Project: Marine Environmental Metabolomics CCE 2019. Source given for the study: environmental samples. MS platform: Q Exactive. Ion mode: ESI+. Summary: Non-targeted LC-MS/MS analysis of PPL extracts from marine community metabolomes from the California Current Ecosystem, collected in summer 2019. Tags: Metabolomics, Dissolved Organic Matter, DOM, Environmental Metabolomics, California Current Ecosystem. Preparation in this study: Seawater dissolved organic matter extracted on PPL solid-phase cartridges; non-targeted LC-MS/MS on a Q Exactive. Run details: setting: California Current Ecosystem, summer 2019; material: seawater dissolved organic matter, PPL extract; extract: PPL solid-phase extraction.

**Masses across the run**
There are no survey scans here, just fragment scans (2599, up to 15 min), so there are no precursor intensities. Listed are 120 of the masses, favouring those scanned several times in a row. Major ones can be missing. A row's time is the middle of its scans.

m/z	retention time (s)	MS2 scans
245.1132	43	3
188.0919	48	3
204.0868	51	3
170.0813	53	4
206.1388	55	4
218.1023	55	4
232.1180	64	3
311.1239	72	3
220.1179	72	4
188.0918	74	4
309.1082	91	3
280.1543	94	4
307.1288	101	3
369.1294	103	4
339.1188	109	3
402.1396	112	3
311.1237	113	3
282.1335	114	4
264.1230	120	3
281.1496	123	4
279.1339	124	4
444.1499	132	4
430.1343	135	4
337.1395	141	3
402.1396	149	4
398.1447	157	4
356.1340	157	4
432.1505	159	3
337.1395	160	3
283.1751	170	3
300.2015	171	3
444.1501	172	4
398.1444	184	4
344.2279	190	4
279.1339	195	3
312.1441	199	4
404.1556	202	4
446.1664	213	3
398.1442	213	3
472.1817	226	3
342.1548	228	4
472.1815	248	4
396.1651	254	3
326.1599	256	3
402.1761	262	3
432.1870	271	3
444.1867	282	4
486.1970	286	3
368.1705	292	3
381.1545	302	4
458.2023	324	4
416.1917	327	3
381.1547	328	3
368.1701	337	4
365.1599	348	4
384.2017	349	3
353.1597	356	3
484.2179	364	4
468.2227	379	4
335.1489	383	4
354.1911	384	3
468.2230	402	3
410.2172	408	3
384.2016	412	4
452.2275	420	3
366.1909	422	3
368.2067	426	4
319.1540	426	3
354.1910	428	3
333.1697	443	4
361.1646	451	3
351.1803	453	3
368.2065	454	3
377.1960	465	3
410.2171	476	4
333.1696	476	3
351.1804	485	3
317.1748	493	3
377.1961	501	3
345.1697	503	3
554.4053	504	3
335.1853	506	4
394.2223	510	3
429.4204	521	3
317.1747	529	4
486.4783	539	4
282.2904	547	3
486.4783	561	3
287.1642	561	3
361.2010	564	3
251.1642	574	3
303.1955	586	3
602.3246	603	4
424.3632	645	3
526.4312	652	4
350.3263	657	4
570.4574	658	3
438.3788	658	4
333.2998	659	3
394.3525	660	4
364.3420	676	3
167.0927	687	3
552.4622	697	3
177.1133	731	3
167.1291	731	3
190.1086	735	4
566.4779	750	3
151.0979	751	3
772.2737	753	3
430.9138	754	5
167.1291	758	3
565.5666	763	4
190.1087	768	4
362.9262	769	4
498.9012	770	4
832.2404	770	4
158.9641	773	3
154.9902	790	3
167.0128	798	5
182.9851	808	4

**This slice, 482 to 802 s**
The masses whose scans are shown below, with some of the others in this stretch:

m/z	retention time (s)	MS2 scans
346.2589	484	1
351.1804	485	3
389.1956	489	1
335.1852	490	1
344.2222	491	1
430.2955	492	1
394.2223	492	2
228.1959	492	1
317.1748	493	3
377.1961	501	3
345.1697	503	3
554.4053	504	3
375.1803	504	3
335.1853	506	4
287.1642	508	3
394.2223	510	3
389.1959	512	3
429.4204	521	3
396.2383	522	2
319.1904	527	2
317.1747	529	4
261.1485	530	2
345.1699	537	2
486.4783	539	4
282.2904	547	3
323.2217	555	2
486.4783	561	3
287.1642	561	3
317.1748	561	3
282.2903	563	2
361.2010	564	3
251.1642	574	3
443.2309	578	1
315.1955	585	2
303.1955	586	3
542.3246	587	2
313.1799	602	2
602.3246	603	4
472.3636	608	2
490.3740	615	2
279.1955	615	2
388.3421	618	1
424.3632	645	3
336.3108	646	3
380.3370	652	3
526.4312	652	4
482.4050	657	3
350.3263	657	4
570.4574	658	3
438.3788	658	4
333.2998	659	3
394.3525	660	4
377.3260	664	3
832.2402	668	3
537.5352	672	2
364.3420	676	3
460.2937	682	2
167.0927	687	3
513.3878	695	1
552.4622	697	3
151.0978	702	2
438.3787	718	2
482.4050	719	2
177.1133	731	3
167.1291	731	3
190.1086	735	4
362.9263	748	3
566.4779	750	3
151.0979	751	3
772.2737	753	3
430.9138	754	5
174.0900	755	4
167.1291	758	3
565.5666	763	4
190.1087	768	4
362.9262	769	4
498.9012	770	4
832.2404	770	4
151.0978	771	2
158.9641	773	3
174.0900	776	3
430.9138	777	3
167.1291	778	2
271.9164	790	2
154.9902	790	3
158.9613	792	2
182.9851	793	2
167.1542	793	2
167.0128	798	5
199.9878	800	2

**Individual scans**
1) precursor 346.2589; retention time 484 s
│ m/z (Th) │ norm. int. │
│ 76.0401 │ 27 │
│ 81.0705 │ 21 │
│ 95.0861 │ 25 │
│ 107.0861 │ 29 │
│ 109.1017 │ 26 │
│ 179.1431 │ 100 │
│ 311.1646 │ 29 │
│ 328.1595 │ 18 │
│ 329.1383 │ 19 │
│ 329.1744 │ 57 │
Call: Tentative composition C18H36NO5+. Estimated probability 0.80.
Fragment ions: 76.0401: C2H6NO2+; 81.0705: C6H9+; 95.0861: C7H11+; 107.0861: C8H11+; 109.1017: C8H13+; 179.1431: C12H19O+

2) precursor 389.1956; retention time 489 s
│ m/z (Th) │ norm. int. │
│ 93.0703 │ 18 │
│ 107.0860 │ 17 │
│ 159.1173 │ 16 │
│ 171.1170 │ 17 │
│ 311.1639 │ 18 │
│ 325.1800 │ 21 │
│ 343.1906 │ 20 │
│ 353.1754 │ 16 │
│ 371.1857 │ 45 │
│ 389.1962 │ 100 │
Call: Composition C22H29O6+; not identified further. Estimated probability 1.00.
Fragment ions: 93.0703: C7H9+; 107.0860: C8H11+; 159.1173: C12H15+; 171.1170: C13H15+; 325.1800: C21H25O3+ (CH2O2 + H2O lost); 343.1906: C21H27O4+ (CH2O2 lost); 353.1754: C22H25O4+ (2 H2O lost); 371.1857: C22H27O5+ (H2O lost); 389.1962: precursor

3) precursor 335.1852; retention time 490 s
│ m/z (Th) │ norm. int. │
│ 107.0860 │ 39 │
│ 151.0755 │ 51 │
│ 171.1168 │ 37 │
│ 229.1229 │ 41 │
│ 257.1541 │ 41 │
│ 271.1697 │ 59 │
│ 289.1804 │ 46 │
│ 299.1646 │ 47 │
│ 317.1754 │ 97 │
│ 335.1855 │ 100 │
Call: Composition C19H27O5+; not identified further. Estimated probability 1.00.
Fragment ions: 107.0860: C8H11+; 151.0755: C9H11O2+ (C10H16O3 lost); 171.1168: C13H15+ (C6H12O5 lost); 229.1229: C15H17O2+ (C4H10O3 lost); 257.1541: C17H21O2+ (C2H6O3 lost); 271.1697: C18H23O2+ (CH2O2 + H2O lost); 289.1804: C18H25O3+ (CH2O2 lost); 299.1646: C19H23O3+ (2 H2O lost); 317.1754: C19H25O4+ (H2O lost); 335.1855: precursor

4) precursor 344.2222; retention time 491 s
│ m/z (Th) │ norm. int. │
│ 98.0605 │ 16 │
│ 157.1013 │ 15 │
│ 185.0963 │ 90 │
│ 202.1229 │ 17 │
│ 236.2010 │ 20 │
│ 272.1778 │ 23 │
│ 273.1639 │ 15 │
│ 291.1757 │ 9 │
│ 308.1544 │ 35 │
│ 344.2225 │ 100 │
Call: Composition C21H30NO3+; not identified further. Estimated probability 0.98.
Fragment ions: 98.0605: C5H8NO+; 157.1013: C12H13+ (C9H17NO3 lost); 185.0963: C13H13O+ (C8H17NO2 lost); 202.1229: C13H16NO+ (C8H14O2 lost); 236.2010: C15H26NO+ (C6H4O2 lost); 272.1778: C18H24O2+•; 273.1639: C21H21+; 291.1757: C21H23O+ (2 H2O + NH3 lost); 344.2225: precursor

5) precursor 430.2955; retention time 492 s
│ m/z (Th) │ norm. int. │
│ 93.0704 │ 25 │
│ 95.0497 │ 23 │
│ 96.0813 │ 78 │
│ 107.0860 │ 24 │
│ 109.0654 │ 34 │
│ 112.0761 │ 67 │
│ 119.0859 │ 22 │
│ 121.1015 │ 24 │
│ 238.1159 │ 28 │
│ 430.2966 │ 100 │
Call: Composition C26H40NO4+; not identified further. Estimated probability 0.98.
Fragment ions: 93.0704: C7H9+; 95.0497: C6H7O+; 96.0813: C6H10N+; 107.0860: C8H11+; 109.0654: C7H9O+; 112.0761: C6H10NO+; 119.0859: C9H11+; 121.1015: C9H13+; 430.2966: precursor

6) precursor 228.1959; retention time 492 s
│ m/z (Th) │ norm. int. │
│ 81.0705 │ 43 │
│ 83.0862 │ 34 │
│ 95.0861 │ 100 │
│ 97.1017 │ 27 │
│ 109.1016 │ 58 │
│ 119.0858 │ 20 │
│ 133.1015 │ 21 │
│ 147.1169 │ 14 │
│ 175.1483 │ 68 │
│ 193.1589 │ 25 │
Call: Composition C13H26NO2+; not identified further. Estimated probability 1.00. Likely class: Fatty Acyls.
Fragment ions: 81.0705: C6H9+ (C7H17NO2 lost); 83.0862: C6H11+ (C7H15NO2 lost); 95.0861: C7H11+ (C6H15NO2 lost); 97.1017: C7H13+ (C6H13NO2 lost); 109.1016: C8H13+ (C5H13NO2 lost); 119.0858: C9H11+; 133.1015: C10H13+; 147.1169: C11H15+; 175.1483: C13H19+ (2 H2O + NH3 lost); 193.1589: C13H21O+ (H2O + NH3 lost)

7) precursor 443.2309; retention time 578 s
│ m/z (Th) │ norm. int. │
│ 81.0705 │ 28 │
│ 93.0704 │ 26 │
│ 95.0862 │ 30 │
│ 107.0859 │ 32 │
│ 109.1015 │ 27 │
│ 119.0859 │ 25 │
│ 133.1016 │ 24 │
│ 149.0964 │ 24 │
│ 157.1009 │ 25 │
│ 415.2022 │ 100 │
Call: Candidate ion formulas, none certain: C19H39O9S+, score 0.09. Mass differences fit C2H4 to 415.2022. Fragments with one fitting formula: 149.0964 C10H13O+, 133.1016 C10H13+, 119.0859 C9H11+, 109.1015 C8H13+, 107.0859 C8H11+, 95.0862 C7H11+, 93.0704 C7H9+, 81.0705 C6H9+.

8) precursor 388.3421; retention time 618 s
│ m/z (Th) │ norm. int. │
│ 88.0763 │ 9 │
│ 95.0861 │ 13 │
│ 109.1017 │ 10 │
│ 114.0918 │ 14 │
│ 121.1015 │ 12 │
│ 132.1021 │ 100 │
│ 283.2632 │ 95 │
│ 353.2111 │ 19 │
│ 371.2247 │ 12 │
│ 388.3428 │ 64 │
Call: Tentatively 2-[bis(2-hydroxyethyl)amino]ethyl hexadecanoate, CCCCCCCCCCCCCCCC(=O)OCCN(CCO)CCO or a related isomer (C22H45NO4, [M+H]+). Estimated probability 0.50. Likely class: Fatty Acyls.
Candidates for C22H45NO4 [M+H]+, with the chance of each: 2-[bis(2-hydroxyethyl)amino]ethyl hexadecanoate, CCCCCCCCCCCCCCCC(=O)OCCN(CCO)CCO (0.18); not listed (0.82)
Fragment ions: 88.0763: C4H10NO+; 95.0861: C7H11+; 109.1017: C8H13+; 114.0918: C6H12NO+; 121.1015: C9H13+; 132.1021: C6H14NO2+; 283.2632: C18H35O2+ (C4H11NO2 lost); 388.3428: precursor

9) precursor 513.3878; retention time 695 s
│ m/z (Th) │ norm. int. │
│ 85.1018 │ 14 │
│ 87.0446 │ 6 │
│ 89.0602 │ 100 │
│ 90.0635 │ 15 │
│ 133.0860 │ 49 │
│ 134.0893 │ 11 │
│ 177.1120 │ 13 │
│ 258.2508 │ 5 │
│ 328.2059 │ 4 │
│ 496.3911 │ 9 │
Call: Fragments with one fitting formula: 133.0860 C6H13O3+, 89.0602 C4H9O2+, 87.0446 C4H7O2+, 85.1018 C6H13+.

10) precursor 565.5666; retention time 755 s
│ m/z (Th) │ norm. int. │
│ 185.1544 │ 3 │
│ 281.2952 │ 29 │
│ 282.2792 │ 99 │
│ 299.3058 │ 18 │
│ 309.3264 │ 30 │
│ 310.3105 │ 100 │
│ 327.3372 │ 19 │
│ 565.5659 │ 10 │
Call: [M+H]+ of C36H72N2O2; probably N-[2-(hexadecanoylamino)ethyl]octadecanamide, CCCCCCCCCCCCCCCCCC(=O)NCCNC(=O)CCCCCCCCCCCCCCC or a near isomer. Estimated probability 0.73. Likely class: Fatty Acyls.
Fragment ions: 281.2952: C18H37N2+; 282.2792: C18H36NO+; 299.3058: C18H39N2O+; 310.3105: C20H40NO+; 327.3372: C20H43N2O+; 565.5659: precursor

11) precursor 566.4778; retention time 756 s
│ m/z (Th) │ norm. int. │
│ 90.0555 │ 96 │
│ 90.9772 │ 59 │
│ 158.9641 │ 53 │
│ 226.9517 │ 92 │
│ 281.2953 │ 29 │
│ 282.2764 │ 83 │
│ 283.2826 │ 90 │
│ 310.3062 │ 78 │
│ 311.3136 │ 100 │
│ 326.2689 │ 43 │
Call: Composition C34H64NO5+; not identified further. This scan alone may not settle the call. Some main peaks are unassigned, so the spectrum may be mixed.

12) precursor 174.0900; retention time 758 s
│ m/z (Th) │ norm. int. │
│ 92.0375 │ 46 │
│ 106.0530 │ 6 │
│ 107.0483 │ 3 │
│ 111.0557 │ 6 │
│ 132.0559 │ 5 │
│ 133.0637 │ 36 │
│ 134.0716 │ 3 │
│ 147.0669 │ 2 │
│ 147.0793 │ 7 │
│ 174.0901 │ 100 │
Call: Mass differences fit HCN to 147.0793. Fragments with one fitting formula: 134.0716 C7H8N3+, 132.0559 C7H6N3+.

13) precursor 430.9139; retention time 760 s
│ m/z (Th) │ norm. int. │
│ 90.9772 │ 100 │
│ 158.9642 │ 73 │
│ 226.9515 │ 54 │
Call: Reads as salt cluster ion. Estimated probability 0.84.

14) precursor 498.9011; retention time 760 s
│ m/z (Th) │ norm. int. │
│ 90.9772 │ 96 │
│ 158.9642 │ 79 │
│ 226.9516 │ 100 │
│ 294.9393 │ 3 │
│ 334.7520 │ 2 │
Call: Reads as salt cluster ion. Estimated probability 0.96.

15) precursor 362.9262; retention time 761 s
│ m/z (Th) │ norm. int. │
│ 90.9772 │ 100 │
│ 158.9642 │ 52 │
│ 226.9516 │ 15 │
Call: Reads as salt cluster ion. Estimated probability 0.94.

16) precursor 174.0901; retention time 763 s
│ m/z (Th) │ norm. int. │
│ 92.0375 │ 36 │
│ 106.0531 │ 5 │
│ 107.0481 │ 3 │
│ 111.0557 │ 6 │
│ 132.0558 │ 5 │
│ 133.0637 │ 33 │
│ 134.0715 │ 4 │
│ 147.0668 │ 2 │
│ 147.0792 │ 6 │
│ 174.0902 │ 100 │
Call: Mass differences fit HCN to 147.0792. Fragments with one fitting formula: 134.0715 C7H8N3+, 132.0558 C7H6N3+.

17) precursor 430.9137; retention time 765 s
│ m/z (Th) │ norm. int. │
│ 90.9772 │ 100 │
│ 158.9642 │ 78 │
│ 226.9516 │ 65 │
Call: Reads as salt cluster ion. Estimated probability 0.84.

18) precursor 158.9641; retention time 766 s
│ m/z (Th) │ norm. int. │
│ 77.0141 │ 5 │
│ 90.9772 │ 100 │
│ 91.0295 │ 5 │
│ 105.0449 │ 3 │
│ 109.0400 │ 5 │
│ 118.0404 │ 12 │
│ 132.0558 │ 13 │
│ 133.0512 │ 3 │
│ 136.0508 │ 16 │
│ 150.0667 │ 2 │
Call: Unassigned.

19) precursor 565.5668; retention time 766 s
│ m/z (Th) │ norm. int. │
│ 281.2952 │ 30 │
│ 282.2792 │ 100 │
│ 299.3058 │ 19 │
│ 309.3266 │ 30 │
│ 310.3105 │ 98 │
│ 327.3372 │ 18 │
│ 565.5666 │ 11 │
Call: [M+H]+ of C36H72N2O2; probably N-[2-(hexadecanoylamino)ethyl]octadecanamide, CCCCCCCCCCCCCCCCCC(=O)NCCNC(=O)CCCCCCCCCCCCCCC or a near isomer. Estimated probability 0.73. Likely class: Fatty Acyls.
Fragment ions: 281.2952: C18H37N2+; 282.2792: C18H36NO+; 299.3058: C18H39N2O+; 309.3266: C20H41N2+; 327.3372: C20H43N2O+; 565.5666: precursor

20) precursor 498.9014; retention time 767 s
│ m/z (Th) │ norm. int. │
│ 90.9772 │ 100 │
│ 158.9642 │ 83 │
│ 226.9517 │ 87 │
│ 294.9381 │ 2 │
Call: Reads as salt cluster ion. Estimated probability 0.96.

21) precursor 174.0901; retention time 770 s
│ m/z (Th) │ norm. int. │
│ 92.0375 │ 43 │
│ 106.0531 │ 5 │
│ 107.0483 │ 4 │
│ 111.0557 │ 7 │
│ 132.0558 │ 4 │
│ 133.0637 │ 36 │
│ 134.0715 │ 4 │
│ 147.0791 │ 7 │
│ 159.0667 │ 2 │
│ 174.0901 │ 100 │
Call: Mass differences fit HCN to 147.0791. Fragments with one fitting formula: 134.0715 C7H8N3+, 132.0558 C7H6N3+.

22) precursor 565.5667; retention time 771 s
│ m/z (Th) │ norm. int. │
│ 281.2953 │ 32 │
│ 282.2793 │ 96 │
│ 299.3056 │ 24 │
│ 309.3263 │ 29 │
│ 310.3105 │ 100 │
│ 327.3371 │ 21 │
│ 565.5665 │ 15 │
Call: Composition C36H73N2O2+; not identified further.

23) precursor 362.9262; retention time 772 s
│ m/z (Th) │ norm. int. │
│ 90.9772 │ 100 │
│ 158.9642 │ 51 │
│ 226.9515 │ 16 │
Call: Reads as salt cluster ion. Estimated probability 0.94.

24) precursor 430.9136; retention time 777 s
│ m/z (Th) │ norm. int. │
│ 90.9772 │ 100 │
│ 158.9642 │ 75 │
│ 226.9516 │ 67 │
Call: Reads as salt cluster ion. Estimated probability 0.84.

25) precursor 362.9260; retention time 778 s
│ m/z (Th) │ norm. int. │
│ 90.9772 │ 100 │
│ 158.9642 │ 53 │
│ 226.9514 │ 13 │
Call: Reads as salt cluster ion. Estimated probability 0.94.

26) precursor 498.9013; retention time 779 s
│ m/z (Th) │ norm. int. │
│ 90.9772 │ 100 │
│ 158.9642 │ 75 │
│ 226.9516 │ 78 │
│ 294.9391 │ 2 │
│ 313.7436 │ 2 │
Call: Reads as salt cluster ion. Estimated probability 0.96.

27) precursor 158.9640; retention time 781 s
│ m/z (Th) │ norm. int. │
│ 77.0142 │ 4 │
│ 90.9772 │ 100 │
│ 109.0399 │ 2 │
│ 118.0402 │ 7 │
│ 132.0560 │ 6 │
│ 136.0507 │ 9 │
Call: Reads as salt cluster ion. This scan alone may not settle the call. Estimated probability 0.78.

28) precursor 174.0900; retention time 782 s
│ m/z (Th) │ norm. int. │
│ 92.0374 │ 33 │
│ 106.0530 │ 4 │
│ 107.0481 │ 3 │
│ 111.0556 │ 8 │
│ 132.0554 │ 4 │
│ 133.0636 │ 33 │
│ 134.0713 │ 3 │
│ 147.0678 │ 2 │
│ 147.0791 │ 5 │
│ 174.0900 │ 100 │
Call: Mass differences fit HCN to 147.0791. Fragments with one fitting formula: 134.0713 C7H8N3+.

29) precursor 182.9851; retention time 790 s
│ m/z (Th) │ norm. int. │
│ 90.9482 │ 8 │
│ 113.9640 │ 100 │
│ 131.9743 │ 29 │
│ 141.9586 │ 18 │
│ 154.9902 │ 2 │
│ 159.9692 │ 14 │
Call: Reads as inorganic or metal-containing ion. Estimated probability 0.80.

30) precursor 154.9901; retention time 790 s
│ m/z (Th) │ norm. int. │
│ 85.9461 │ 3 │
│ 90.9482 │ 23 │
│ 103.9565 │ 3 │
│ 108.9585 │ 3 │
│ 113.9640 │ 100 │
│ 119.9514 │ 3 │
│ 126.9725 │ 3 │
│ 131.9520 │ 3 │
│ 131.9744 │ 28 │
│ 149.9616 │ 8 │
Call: Reads as inorganic or metal-containing ion. Estimated probability 0.80.

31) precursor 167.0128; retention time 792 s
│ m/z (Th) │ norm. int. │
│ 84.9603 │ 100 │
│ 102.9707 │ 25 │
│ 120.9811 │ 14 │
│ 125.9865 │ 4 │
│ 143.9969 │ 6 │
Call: Reads as inorganic or metal-containing ion. Estimated probability 0.80.

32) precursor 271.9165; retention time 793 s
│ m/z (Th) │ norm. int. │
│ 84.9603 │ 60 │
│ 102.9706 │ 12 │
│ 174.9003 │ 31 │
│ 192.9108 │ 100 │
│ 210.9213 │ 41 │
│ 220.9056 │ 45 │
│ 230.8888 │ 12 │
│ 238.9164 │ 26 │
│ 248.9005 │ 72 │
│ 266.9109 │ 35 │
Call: Reads as inorganic or metal-containing ion. Estimated probability 0.80.

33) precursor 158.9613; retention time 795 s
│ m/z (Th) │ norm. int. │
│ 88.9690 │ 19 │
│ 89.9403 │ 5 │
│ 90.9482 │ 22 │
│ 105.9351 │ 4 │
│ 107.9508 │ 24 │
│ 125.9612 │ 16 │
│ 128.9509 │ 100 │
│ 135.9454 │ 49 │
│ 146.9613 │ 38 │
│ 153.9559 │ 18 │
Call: Reads as salt cluster ion. Estimated probability 0.80.

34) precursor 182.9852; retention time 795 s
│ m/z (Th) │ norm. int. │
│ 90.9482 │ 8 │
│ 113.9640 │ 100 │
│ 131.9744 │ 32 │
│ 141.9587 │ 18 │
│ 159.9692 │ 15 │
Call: Reads as inorganic or metal-containing ion. Estimated probability 0.80.

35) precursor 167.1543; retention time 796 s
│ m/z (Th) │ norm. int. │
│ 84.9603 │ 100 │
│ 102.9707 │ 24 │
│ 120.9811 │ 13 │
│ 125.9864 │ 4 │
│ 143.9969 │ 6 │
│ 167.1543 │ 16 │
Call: Reads as inorganic or metal-containing ion. This scan alone may not settle the call. Estimated probability 0.78.

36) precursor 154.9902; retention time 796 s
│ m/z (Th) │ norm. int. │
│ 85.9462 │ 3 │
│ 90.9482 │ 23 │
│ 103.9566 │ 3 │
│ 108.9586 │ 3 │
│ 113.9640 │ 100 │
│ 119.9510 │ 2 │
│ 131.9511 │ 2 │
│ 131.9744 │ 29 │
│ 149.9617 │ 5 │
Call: Reads as inorganic or metal-containing ion. Estimated probability 0.80.

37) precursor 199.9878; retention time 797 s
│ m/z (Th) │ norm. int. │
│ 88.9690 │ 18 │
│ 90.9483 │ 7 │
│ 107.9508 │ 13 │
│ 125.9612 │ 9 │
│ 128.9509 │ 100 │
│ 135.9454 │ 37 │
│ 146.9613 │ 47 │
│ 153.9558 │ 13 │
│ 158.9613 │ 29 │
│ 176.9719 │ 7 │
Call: Reads as inorganic or metal-containing ion. Estimated probability 0.80.

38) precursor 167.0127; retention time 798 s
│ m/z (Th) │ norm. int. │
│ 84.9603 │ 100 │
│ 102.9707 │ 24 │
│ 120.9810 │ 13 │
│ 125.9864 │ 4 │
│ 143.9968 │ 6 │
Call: Reads as inorganic or metal-containing ion. Estimated probability 0.80.

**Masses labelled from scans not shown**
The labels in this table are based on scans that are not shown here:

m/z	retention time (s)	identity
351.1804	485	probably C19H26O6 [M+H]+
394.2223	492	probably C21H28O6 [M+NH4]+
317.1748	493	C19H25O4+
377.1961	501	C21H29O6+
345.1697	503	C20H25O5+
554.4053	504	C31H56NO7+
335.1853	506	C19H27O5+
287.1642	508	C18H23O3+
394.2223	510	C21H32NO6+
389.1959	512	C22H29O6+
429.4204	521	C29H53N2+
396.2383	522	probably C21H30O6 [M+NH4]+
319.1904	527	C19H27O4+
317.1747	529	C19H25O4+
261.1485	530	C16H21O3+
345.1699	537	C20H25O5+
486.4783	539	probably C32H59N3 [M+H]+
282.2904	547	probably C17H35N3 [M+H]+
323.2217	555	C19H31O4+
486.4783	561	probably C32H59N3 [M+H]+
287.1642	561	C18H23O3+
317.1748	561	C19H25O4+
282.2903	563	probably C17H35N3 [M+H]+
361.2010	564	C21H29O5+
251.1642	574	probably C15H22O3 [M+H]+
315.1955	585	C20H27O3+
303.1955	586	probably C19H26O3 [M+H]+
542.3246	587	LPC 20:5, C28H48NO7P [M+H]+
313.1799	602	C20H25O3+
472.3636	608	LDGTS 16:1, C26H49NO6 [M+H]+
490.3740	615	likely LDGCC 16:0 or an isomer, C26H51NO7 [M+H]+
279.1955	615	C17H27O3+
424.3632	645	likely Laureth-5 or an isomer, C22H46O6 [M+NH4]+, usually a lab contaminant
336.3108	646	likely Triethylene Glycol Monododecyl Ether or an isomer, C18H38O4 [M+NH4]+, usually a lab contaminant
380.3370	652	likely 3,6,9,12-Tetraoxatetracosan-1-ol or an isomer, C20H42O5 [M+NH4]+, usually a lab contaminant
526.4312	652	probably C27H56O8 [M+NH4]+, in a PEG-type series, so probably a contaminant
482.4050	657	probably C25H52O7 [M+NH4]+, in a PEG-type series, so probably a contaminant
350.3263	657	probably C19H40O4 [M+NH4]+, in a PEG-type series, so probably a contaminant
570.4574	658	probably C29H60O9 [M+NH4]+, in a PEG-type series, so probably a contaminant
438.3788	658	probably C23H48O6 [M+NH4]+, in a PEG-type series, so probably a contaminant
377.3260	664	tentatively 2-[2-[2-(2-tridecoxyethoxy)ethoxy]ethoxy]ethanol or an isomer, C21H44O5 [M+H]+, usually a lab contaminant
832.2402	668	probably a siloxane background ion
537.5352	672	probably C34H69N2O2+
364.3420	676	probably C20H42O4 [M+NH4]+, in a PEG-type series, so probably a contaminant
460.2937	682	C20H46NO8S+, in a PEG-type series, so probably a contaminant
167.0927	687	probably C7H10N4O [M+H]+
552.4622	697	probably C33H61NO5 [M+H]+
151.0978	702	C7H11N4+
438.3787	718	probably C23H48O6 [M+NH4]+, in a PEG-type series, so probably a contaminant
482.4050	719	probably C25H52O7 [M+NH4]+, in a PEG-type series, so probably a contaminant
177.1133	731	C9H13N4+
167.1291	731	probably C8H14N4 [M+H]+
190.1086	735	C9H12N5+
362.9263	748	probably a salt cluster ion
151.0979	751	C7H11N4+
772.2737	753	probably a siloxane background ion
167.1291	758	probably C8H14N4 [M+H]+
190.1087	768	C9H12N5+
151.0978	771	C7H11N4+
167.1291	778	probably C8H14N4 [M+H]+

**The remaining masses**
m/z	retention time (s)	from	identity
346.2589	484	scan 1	tentatively C18H36NO5+
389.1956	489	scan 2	C22H29O6+
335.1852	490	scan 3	C19H27O5+
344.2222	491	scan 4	C21H30NO3+
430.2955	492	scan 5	C26H40NO4+
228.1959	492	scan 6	C13H26NO2+
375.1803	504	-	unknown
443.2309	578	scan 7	unknown
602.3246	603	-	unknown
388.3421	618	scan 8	tentatively 2-[bis(2-hydroxyethyl)amino]ethyl hexadecanoate or an isomer, C22H45NO4 [M+H]+, usually a lab contaminant
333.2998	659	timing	probably [M+H]+ of the molecule that gives 350.3263 (C19H40O4), in a PEG-type series, so probably a contaminant
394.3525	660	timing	probably [M+NH4]+ of the molecule that gives 377.3260 (C21H44O5), usually a lab contaminant
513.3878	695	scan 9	unknown
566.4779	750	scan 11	probably C34H64NO5+ (the spectrum may be mixed)
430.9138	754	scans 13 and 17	probably a salt cluster ion
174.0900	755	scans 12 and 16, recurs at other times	unknown (perhaps background, or a peak's tail)
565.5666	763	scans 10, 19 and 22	likely N-[2-(hexadecanoylamino)ethyl]octadecanamide or an isomer, C36H72N2O2 [M+H]+, usually a lab contaminant
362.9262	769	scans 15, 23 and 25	probably a salt cluster ion
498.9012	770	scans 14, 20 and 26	probably a salt cluster ion
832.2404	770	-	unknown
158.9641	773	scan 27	probably a salt cluster ion
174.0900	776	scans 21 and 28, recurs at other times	unknown (perhaps background, or a peak's tail)
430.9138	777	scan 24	probably a salt cluster ion
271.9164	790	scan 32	probably an inorganic or metal-containing ion
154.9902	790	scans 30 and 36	probably an inorganic or metal-containing ion
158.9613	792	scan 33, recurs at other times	probably a salt cluster ion (perhaps background, or a peak's tail)
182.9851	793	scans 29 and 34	probably an inorganic or metal-containing ion
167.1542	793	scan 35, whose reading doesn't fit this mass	unknown
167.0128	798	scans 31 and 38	probably an inorganic or metal-containing ion
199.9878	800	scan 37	probably an inorganic or metal-containing ion

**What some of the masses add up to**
- At 657 s, 2 masses probably come from one molecule, C19H40O4, in a PEG-type series, so probably a contaminant: 350.3263 [M+NH4]+ and 333.2998 [M+H]+.
- At 664 s, 2 masses probably come from one molecule, tentatively 2-[2-[2-(2-tridecoxyethoxy)ethoxy]ethoxy]ethanol or an isomer (C21H44O5), usually a lab contaminant: 377.3260 [M+H]+ and 394.3525 [M+NH4]+.